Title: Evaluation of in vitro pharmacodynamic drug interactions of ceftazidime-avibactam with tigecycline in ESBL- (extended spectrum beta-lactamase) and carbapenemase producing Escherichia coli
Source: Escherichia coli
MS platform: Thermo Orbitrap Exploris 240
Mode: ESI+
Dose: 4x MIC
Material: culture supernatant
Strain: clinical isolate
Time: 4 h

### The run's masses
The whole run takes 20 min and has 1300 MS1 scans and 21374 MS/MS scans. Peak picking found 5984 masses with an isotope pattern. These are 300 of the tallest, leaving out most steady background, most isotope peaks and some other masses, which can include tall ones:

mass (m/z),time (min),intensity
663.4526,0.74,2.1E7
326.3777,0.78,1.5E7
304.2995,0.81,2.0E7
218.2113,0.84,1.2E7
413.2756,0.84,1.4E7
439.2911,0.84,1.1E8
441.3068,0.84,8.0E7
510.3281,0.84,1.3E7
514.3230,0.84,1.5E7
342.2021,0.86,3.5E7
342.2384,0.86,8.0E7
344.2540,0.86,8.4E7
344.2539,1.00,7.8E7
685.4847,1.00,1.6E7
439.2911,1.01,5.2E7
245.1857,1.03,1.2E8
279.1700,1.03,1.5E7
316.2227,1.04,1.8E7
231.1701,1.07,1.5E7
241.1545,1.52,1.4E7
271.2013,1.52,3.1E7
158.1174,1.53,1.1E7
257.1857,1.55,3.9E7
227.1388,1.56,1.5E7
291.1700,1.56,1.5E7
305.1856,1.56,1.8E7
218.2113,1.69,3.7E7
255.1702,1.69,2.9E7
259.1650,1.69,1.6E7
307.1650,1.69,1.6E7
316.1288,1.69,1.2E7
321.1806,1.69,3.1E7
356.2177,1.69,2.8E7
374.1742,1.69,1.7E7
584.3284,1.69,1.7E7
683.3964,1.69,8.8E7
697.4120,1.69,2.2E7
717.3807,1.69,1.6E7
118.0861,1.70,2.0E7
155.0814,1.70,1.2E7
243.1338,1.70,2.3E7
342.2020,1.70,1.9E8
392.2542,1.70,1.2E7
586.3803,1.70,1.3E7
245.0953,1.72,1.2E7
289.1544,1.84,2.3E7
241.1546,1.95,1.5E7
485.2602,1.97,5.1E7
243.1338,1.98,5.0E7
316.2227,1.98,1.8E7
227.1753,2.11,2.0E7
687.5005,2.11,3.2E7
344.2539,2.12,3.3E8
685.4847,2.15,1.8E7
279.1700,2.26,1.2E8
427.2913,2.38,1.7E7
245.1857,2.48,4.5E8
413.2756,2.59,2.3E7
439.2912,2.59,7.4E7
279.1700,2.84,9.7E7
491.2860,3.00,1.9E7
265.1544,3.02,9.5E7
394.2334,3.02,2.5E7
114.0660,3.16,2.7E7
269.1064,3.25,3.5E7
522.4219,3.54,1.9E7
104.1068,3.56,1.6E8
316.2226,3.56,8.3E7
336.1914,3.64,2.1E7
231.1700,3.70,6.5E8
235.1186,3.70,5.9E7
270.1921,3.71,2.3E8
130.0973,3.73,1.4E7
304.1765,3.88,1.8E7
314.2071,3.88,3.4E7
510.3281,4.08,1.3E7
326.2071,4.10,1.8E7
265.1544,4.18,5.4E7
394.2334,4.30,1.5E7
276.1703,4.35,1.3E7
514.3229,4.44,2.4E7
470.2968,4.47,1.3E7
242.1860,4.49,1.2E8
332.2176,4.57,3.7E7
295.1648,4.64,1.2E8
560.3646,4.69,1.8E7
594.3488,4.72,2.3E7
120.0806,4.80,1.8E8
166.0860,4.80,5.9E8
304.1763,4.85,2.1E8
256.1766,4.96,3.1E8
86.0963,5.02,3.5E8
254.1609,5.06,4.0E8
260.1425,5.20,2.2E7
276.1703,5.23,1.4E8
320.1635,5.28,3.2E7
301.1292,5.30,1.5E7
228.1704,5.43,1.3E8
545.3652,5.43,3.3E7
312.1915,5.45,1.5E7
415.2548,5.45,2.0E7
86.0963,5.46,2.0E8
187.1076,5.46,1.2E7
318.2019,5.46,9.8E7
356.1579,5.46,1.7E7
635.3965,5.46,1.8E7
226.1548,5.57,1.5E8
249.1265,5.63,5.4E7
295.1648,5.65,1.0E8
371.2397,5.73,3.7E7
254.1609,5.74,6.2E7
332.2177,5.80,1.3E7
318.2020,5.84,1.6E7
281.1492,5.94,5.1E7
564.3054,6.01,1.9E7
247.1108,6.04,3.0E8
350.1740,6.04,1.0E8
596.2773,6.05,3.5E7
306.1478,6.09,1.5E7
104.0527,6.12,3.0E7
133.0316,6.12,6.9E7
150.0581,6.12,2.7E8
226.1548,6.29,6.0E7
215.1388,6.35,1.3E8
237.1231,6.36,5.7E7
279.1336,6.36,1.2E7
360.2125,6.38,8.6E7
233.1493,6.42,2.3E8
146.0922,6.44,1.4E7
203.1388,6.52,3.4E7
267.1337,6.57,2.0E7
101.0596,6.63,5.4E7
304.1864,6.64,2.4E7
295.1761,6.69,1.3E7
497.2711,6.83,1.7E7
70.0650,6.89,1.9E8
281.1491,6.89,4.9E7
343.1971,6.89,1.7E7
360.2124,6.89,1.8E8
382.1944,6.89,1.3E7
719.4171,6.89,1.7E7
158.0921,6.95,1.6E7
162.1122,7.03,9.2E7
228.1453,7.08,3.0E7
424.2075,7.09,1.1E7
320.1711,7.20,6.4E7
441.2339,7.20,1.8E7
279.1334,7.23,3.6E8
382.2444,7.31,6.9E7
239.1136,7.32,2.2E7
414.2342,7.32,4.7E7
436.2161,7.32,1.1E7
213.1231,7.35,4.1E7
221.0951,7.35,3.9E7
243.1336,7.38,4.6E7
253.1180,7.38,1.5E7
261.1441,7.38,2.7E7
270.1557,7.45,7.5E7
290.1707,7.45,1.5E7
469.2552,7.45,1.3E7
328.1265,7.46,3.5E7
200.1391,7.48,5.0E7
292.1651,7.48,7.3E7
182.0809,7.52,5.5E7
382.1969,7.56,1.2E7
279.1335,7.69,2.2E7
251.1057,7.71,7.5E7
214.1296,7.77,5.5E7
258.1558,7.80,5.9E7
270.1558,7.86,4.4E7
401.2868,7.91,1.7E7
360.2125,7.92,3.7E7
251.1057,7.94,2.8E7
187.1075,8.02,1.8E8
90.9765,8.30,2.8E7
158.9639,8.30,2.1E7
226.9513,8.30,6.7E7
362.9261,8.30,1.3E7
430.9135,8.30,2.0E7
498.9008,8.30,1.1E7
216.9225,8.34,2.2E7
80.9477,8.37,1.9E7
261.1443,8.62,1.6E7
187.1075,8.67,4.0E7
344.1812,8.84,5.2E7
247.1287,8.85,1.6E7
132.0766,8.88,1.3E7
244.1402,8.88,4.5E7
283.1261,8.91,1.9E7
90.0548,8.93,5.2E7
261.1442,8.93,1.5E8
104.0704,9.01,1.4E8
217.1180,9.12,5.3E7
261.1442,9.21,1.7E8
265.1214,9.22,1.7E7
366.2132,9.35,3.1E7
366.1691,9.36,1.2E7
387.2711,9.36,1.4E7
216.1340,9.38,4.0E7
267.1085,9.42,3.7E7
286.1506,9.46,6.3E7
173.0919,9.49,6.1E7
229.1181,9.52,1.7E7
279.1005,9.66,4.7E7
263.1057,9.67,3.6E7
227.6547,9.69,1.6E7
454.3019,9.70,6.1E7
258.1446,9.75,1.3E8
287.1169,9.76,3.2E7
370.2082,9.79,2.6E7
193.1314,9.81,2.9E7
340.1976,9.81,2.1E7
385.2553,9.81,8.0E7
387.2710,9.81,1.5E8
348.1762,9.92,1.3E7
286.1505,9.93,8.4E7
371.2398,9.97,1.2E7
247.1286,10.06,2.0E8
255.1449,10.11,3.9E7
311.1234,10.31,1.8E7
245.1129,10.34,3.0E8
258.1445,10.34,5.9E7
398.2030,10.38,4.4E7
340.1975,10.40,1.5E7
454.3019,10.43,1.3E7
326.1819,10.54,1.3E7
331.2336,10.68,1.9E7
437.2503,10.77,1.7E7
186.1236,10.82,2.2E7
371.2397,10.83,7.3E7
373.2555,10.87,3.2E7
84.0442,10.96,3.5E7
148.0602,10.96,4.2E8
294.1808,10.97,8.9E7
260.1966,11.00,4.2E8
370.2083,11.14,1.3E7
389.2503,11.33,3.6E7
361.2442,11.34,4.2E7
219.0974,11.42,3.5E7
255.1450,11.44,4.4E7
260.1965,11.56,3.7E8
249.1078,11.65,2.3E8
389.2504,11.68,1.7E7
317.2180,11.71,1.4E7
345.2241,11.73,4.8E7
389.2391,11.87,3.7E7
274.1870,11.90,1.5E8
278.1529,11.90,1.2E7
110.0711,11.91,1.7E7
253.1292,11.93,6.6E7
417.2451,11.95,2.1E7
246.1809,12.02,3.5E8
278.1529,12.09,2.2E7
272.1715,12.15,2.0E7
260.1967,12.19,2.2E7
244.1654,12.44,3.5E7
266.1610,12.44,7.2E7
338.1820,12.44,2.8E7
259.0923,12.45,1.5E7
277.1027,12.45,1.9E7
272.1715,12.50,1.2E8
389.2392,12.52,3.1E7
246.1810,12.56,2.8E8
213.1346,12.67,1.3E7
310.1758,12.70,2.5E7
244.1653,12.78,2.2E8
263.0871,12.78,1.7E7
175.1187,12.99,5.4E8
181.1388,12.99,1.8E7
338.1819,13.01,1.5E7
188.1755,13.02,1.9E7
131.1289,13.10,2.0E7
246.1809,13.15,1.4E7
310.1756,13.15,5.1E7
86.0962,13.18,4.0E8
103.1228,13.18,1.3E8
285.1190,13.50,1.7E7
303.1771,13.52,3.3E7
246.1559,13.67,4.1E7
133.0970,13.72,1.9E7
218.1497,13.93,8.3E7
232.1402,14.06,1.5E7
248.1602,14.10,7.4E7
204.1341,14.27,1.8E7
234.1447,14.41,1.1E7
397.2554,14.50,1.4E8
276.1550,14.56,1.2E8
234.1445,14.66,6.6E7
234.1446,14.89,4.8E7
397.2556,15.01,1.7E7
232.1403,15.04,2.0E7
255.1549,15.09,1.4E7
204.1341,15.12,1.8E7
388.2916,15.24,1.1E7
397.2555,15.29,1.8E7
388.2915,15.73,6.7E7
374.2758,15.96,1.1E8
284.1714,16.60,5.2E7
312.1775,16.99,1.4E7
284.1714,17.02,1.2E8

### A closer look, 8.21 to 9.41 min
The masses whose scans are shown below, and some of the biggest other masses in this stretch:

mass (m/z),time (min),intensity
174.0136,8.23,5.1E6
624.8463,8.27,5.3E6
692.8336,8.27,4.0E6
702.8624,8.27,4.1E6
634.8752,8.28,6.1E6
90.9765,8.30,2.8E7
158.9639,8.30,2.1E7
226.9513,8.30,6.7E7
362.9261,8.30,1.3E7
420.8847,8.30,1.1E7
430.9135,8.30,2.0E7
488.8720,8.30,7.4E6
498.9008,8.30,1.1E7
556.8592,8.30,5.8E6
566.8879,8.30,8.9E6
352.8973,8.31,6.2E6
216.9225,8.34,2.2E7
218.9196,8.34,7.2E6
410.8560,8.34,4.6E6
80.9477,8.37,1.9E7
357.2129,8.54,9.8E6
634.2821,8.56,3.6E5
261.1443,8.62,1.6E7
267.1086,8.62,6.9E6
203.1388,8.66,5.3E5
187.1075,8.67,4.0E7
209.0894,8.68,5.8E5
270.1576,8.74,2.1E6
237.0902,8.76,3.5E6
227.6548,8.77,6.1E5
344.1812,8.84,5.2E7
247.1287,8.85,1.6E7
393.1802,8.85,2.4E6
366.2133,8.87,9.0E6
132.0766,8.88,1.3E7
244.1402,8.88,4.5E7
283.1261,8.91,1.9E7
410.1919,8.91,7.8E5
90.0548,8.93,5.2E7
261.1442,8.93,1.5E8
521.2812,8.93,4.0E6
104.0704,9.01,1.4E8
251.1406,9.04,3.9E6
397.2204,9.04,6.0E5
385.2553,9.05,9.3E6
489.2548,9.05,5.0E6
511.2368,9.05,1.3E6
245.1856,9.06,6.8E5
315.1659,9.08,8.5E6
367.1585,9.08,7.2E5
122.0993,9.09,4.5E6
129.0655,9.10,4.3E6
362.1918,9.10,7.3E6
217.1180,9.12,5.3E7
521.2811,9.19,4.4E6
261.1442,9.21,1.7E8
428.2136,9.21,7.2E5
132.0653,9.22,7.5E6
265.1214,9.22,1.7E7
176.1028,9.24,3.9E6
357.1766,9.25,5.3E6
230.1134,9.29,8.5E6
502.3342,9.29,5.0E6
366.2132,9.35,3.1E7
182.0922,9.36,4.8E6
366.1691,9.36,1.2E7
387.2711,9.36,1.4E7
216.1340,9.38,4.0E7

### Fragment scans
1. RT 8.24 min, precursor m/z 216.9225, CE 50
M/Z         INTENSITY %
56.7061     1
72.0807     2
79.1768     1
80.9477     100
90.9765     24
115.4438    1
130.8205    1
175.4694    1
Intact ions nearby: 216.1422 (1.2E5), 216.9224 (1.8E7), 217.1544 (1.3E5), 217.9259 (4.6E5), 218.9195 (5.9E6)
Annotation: Likely salt cluster ion: C2O2ClF3Na3+.

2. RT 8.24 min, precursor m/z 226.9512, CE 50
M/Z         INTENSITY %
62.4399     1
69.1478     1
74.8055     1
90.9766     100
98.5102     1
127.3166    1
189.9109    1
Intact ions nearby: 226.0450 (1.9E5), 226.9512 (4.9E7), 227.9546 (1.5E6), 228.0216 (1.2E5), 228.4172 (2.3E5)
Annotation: Reads as salt cluster ion. This scan alone may not settle the call.

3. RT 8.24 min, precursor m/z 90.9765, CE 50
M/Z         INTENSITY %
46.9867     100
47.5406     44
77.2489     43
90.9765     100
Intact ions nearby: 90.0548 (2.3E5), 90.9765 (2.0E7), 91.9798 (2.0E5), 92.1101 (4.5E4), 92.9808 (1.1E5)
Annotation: Reads as salt cluster ion. This scan alone may not settle the call.

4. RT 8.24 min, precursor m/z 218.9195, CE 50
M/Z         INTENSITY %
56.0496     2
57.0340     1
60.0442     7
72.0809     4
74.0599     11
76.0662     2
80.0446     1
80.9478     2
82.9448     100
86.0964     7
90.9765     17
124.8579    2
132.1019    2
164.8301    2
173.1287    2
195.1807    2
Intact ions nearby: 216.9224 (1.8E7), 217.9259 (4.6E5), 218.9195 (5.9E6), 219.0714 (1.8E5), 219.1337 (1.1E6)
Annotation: No formula scored well. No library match.

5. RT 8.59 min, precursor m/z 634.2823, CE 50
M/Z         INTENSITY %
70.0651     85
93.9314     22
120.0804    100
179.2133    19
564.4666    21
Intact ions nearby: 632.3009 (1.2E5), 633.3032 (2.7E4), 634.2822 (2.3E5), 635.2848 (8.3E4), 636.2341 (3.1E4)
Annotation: Small ions: 120.0804 C8H10N+, 70.0651 C4H8N+. Possible markers: 120.0804 (phenylalanine immonium), 70.0651 (proline immonium). Formula candidates: C25H49NO15P+, score 0.15. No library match.

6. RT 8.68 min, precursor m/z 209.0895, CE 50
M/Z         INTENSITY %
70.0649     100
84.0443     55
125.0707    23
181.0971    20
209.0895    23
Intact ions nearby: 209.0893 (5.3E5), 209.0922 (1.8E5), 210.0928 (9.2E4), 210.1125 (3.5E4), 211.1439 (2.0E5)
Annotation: Tentatively Alanyl-proline, CC(N)C(=O)N1CCCC1C(=O)O or a related isomer (C8H14N2O3, [M+Na]+). Class: Carboxylic acids and derivatives. Another ion of the same compound would help confirm this.
Assigned peaks: 209.0895: precursor; 125.0707: C6H9N2O+ loss of C2H5NaO2; 84.0443: C4H6NO+; 70.0649: C4H8N+

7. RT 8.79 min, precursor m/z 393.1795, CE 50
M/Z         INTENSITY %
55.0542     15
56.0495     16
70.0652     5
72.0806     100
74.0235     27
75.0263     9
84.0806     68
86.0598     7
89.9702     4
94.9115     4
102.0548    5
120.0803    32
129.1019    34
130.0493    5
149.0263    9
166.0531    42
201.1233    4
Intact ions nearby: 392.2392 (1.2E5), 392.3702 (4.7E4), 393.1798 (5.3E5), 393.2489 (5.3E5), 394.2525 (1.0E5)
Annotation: Ion formula probably C15H29N4O6S+.
Assigned peaks: 201.1233: C9H17N2O3+; 166.0531: C5H12NO3S+; 149.0263: C5H9O3S+; 130.0493: C5H8NO3+; 129.1019: C6H13N2O+; 120.0803: C8H10N+; 102.0548: C4H8NO2+; 86.0598: C4H8NO+; 84.0806: C5H10N+; 74.0235: C2H4NO2+; 72.0806: C4H10N+; 70.0652: C4H8N+; 56.0495: C3H6N+; 55.0542: C4H7+

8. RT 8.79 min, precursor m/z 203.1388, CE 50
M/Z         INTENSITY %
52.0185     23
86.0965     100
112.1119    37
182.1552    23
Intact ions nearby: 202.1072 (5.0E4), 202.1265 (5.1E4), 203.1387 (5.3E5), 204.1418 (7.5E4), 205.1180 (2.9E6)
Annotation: Likely formula C9H18N2O3 ([M+H]+, ion C9H19N2O3+). Class: Carboxylic acids and derivatives.
Assigned peaks: 112.1119: C7H14N+ loss of C2H5NO3; 86.0965: C5H12N+; 52.0185: C3H2N+
Possible structures for C9H18N2O3 [M+H]+ (probability): Leu-ala, CC(C)CC(N)C(=O)NC(C)C(=O)O, p=42%; other, p=58%

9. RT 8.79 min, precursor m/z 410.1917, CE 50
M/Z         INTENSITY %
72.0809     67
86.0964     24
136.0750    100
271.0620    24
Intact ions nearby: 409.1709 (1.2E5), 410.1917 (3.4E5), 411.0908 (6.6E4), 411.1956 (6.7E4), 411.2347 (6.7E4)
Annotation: Likely formula C19H27N3O7 ([M+H]+, ion C19H28N3O7+). This scan alone may not settle the call.
Assigned peaks: 136.0750: C8H10NO+; 86.0964: C5H12N+; 72.0809: C4H10N+

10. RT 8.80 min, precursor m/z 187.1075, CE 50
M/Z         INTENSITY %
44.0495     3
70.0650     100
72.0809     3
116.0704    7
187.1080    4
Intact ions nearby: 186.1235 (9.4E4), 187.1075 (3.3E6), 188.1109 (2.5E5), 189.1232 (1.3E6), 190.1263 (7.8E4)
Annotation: Elutes with scan 6, and together they fit one molecule, C8H14N2O3, as [M+Na]+ there and [M+H]+ here. Tentatively Alanyl-proline, CC(N)C(=O)N1CCCC1C(=O)O or a related isomer (C8H14N2O3, [M+H]+). Class: Carboxylic acids and derivatives.
Assigned peaks: 187.1080: precursor; 116.0704: C5H10NO2+ loss of C3H5NO; 70.0650: C4H8N+

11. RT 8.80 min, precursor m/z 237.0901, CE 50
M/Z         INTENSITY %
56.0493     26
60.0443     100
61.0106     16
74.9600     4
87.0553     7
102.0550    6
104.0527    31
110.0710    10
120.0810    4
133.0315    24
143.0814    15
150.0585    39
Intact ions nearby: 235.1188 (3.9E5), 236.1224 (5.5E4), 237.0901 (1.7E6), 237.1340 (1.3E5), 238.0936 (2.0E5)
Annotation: Tentatively Serylmethionine, CSCCC(NC(=O)C(N)CO)C(=O)O or a related isomer (C8H16N2O4S, [M+H]+). Class: Carboxylic acids and derivatives.
Assigned peaks: 150.0585: C5H12NO2S+ loss of C3H5NO2; 143.0814: C6H11N2O2+ loss of C2H6O2S; 133.0315: C5H9O2S+; 120.0810: C8H10N+; 104.0527: C4H10NS+; 102.0550: C4H8NO2+; 87.0553: C3H7N2O+; 61.0106: C2H5S+; 60.0443: C2H6NO+; 56.0493: C3H6N+

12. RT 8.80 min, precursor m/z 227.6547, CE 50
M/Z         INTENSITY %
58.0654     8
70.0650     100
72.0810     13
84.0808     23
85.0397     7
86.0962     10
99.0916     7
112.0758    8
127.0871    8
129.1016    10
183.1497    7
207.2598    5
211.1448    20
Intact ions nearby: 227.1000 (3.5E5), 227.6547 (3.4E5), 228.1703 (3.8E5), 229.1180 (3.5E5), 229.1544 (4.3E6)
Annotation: No formula scored well. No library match.

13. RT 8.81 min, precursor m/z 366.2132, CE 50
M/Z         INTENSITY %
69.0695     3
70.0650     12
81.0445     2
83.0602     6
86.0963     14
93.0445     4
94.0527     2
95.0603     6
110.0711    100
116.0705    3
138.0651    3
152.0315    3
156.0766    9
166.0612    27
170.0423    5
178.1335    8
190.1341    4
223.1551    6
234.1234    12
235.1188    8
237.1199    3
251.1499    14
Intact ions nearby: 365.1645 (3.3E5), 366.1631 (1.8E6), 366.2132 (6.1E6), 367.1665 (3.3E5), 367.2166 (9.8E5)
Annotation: Tentatively CC(C)CC(N)C(=O)NC(Cc1cnc[nH]1)C(=O)N1CCCC1C(=O)O or a related isomer (C17H27N5O4, [M+H]+).
Assigned peaks: 251.1499: C12H19N4O2+; 235.1188: C11H15N4O2+; 234.1234: C12H16N3O2+; 223.1551: C11H19N4O+; 178.1335: C10H16N3+; 166.0612: C7H8N3O2+; 156.0766: C6H10N3O2+; 110.0711: C5H8N3+; 95.0603: C5H7N2+; 86.0963: C5H12N+; 83.0602: C4H7N2+; 70.0650: C4H8N+
Possible structures for C17H27N5O4 [M+H]+ (probability): CC(C)CC(N)C(=O)NC(Cc1cnc[nH]1)C(=O)N1CCCC1C(=O)O, p=39%; CCC(C)C(N)C(=O)NC(Cc1cnc[nH]1)C(=O)N1CCCC1C(=O)O, p=17%; other, p=44%

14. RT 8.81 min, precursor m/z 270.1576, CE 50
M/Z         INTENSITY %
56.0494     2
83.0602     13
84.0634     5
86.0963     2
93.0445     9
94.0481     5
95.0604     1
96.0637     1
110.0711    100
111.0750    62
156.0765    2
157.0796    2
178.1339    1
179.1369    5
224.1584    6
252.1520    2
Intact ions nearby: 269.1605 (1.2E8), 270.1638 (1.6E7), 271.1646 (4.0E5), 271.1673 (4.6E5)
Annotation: Small ions: 110.0711 C5H8N3+, 93.0445 C5H5N2+, 83.0602 C4H7N2+. Possible markers: 110.0711 (histidine immonium). No formula scored well. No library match. The spectrum may be mixed.

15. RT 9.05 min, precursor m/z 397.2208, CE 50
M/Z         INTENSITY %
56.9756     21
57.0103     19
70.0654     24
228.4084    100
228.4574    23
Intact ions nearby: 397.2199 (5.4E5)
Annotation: Ion formula probably C17H34KN4O4+. Another ion of the same compound would help confirm this. Some main peaks are unassigned, so the spectrum may be mixed.

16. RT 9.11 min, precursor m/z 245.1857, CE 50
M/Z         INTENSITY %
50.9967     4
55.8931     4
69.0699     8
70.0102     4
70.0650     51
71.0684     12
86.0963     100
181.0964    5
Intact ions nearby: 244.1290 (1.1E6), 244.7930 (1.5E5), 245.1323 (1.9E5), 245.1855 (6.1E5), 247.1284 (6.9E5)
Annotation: Tentatively H-Leu-Ile-OH, CCC(C)C(NC(=O)C(N)CC(C)C)C(=O)O or a related isomer (C12H24N2O3, [M+H]+). Class: Carboxylic acids and derivatives.
Assigned peaks: 86.0963: C5H12N+; 70.0650: C4H8N+; 69.0699: C5H9+

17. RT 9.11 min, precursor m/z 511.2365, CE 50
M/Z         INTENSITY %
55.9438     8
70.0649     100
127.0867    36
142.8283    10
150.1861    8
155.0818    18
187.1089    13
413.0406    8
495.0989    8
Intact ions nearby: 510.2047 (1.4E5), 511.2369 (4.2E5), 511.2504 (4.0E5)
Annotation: Likely formula C21H36N4O9 ([M+Na]+, ion C21H36N4NaO9+). This scan alone may not settle the call.
Assigned peaks: 187.1089: C11H16NaO+; 155.0818: C7H11N2O2+; 127.0867: C6H11N2O+; 70.0649: C4H8N+

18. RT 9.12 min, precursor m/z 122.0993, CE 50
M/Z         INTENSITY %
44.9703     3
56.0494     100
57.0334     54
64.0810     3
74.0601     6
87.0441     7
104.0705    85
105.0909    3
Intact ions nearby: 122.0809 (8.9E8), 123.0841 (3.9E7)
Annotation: No formula scored well. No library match. The spectrum may be mixed.

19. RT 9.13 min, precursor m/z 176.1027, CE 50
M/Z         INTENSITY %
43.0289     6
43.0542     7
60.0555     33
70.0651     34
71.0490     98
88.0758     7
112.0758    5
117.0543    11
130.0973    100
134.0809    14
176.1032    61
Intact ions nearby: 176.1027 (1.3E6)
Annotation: [M+H]+ of C6H13N3O3; best candidate, uncertain: 5-Guanidino-2-hydroxypentanoic acid, N=C(N)NCCCC(O)C(=O)O.
Assigned peaks: 176.1032: precursor; 134.0809: C5H12NO3+ loss of CH2N2; 130.0973: C5H12N3O+ loss of CH2O2; 117.0543: C5H9O3+ loss of CH5N3; 88.0758: C4H10NO+ loss of C2H4N2O2; 71.0490: C4H7O+; 70.0651: C4H8N+; 43.0542: C3H7+
Possible structures for C6H13N3O3 [M+H]+ (probability): 5-Guanidino-2-hydroxypentanoic acid, N=C(N)NCCCC(O)C(=O)O, p=63%; other, p=37%

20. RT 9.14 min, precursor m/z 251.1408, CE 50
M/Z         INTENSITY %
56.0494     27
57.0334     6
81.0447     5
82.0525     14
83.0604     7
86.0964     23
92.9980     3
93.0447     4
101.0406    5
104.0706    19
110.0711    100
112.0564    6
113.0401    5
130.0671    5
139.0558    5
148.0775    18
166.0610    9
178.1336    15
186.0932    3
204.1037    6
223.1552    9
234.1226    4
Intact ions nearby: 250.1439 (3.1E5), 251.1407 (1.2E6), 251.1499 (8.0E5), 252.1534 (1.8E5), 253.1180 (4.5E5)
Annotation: Small ions: 104.0706 C4H10NO2+, 86.0964 C5H12N+, 83.0604 C4H7N2+, 57.0334 C3H5O+, 56.0494 C3H6N+. Possible markers: 86.0964 (leucine or isoleucine immonium). No formula scored well. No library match.

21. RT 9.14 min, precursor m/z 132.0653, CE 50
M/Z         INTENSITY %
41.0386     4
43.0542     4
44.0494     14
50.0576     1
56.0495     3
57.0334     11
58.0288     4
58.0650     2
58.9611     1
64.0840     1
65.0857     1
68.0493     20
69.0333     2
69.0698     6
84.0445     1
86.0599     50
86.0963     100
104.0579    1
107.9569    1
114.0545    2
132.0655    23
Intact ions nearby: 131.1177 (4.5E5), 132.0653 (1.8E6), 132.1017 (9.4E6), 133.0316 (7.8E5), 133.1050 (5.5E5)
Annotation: Ion formula C5H10NO3+; adduct and structure open. The spectrum may be mixed.

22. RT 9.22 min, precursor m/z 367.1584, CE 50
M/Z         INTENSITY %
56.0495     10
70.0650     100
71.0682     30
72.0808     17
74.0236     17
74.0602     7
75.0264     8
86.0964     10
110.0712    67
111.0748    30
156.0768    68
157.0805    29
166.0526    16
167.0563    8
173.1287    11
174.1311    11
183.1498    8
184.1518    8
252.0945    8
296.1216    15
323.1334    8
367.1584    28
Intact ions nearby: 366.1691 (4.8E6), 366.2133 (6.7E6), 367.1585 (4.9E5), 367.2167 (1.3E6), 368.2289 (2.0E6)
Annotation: Likely formula C14H24N4O6 ([M+Na]+, ion C14H24N4NaO6+). Class: Polypeptides. Another ion of the same compound would help confirm this.
Assigned peaks: 367.1584: precursor; 296.1216: C11H19N3NaO5+ loss of C3H5NO; 252.0945: C9H15N3NaO4+; 183.1498: C10H19N2O+; 173.1287: C8H17N2O2+; 167.0563: C6H7N4O2+; 166.0526: C11H6N2+•; 156.0768: C6H10N3O2+; 110.0712: C5H8N3+; 86.0964: C5H12N+; 74.0602: C3H8NO+; 74.0236: C2H4NO2+; 72.0808: C4H10N+; 70.0650: C4H8N+; 56.0495: C3H6N+

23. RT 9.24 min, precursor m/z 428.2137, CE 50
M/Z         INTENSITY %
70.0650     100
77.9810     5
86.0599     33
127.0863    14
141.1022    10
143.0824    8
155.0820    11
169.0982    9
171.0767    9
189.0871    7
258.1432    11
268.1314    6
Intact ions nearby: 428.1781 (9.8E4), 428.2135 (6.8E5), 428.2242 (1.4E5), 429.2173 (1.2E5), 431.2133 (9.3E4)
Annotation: Likely formula C18H29N5O7 ([M+H]+, ion C18H30N5O7+). Class: Polypeptides.
Assigned peaks: 189.0871: C7H13N2O4+; 171.0767: C7H11N2O3+; 155.0820: C7H11N2O2+; 143.0824: C6H11N2O2+; 141.1022: C7H13N2O+; 127.0863: C6H11N2O+; 86.0599: C4H8NO+; 70.0650: C4H8N+

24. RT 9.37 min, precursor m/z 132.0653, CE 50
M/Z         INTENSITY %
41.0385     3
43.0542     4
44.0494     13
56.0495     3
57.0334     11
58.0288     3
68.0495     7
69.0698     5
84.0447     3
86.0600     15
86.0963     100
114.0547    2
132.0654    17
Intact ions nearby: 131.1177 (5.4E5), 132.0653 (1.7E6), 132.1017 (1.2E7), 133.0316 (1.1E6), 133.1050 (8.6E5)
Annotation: Ion formula C5H10NO3+; adduct and structure open. Some main peaks are unassigned, so the spectrum may be mixed. The spectrum may be mixed.

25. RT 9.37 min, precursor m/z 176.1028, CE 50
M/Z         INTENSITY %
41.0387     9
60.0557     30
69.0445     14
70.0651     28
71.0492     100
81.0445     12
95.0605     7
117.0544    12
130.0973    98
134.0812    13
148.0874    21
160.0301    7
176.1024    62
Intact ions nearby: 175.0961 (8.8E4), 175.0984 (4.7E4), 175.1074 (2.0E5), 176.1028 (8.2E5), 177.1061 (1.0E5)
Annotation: [M+H]+ of C6H13N3O3; best candidate, uncertain: 5-Guanidino-2-hydroxypentanoic acid, N=C(N)NCCCC(O)C(=O)O.
Assigned peaks: 176.1024: precursor; 134.0812: C5H12NO3+ loss of CH2N2; 130.0973: C5H12N3O+ loss of CH2O2; 117.0544: C5H9O3+ loss of CH5N3; 95.0605: C5H7N2+; 81.0445: C4H5N2+; 71.0492: C4H7O+; 70.0651: C4H8N+; 69.0445: C3H5N2+; 41.0387: C3H5+
Possible structures for C6H13N3O3 [M+H]+ (probability): 5-Guanidino-2-hydroxypentanoic acid, N=C(N)NCCCC(O)C(=O)O, p=61%; other, p=39%

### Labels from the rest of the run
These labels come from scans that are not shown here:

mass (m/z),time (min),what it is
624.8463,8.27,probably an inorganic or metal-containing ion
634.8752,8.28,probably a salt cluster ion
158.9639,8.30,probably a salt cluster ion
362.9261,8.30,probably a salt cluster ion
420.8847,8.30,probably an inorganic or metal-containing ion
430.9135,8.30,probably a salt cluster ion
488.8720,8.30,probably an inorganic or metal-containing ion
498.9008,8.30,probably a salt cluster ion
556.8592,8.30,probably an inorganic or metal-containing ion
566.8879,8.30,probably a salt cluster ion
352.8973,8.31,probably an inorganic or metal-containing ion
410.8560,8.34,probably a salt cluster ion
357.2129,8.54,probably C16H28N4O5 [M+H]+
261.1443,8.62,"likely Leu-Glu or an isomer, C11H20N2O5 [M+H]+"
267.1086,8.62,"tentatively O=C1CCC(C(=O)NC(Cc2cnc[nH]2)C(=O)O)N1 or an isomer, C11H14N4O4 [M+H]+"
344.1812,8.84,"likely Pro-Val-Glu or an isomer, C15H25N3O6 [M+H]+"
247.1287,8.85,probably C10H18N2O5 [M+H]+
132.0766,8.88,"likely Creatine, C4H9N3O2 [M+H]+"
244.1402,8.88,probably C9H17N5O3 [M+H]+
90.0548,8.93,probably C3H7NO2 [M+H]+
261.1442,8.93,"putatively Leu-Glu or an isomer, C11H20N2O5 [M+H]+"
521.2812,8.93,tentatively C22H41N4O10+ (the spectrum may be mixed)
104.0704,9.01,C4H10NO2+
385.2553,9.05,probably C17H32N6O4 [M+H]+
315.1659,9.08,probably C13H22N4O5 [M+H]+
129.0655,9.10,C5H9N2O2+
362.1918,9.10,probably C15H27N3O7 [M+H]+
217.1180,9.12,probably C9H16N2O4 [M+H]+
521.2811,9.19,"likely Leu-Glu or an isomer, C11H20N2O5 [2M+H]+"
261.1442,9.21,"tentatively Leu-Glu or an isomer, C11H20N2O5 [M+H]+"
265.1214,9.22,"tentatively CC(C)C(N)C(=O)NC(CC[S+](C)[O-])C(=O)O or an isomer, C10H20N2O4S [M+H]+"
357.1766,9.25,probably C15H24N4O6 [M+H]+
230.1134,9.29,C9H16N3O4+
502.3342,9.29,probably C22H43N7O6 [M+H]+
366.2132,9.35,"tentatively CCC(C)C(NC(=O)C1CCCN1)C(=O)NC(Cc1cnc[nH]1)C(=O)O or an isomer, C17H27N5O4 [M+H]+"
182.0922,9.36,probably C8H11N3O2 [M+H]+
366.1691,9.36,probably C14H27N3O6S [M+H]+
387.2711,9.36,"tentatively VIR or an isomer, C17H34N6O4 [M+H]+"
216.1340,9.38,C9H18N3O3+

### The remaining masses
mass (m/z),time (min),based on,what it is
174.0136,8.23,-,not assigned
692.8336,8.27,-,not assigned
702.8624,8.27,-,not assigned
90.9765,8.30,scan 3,probably a salt cluster ion
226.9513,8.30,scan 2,probably a salt cluster ion
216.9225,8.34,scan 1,probably a salt cluster ion
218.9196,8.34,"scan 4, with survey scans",probably an isotope peak of 216.9225
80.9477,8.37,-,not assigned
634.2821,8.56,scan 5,not assigned
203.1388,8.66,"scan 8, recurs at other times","probably C9H18N2O3 [M+H]+ (perhaps background, or a peak's tail)"
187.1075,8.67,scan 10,"tentatively Alanyl-proline or an isomer, C8H14N2O3 [M+H]+"
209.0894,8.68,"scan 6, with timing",probably [M+Na]+ of the molecule that gives 187.1075 (tentatively Alanyl-proline or an isomer)
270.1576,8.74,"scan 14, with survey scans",probably an isotope peak of 269.1605
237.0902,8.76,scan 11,"tentatively Serylmethionine or an isomer, C8H16N2O4S [M+H]+"
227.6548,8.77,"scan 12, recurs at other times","not assigned (perhaps background, or a peak's tail)"
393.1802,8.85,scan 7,tentatively C15H29N4O6S+
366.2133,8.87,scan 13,"tentatively CC(C)CC(N)C(=O)NC(Cc1cnc[nH]1)C(=O)N1CCCC1C(=O)O or an isomer, C17H27N5O4 [M+H]+"
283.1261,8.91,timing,probably [M+Na]+ of the molecule that gives 261.1442 (putatively Leu-Glu or an isomer)
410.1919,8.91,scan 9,probably C19H27N3O7 [M+H]+
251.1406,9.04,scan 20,not assigned
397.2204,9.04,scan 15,tentatively C17H34KN4O4+ (the spectrum may be mixed)
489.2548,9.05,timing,probably [M+H]+ of the molecule that gives 511.2368 (C21H36N4O9)
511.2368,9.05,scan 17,probably C21H36N4O9 [M+Na]+
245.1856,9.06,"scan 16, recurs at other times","tentatively H-Leu-Ile-OH or an isomer, C12H24N2O3 [M+H]+ (perhaps background, or a peak's tail)"
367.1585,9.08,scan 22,probably C14H24N4O6 [M+Na]+
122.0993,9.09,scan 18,not assigned
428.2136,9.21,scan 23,probably C18H29N5O7 [M+H]+
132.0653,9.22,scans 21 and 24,probably C5H10NO3+ (the spectrum may be mixed)
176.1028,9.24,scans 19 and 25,"tentatively 5-Guanidino-2-hydroxypentanoic acid, C6H13N3O3 [M+H]+"

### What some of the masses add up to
- At 8.67 min, 2 masses probably come from one molecule, tentatively Alanyl-proline or an isomer (C8H14N2O3): 187.1075 [M+H]+ and 209.0894 [M+Na]+.
- At 8.93 min, 2 masses probably come from one molecule, putatively Leu-Glu or an isomer (C11H20N2O5): 261.1442 [M+H]+ and 283.1261 [M+Na]+.
- At 9.05 min, 2 masses probably come from one molecule, C21H36N4O9: 511.2368 [M+Na]+ and 489.2548 [M+H]+.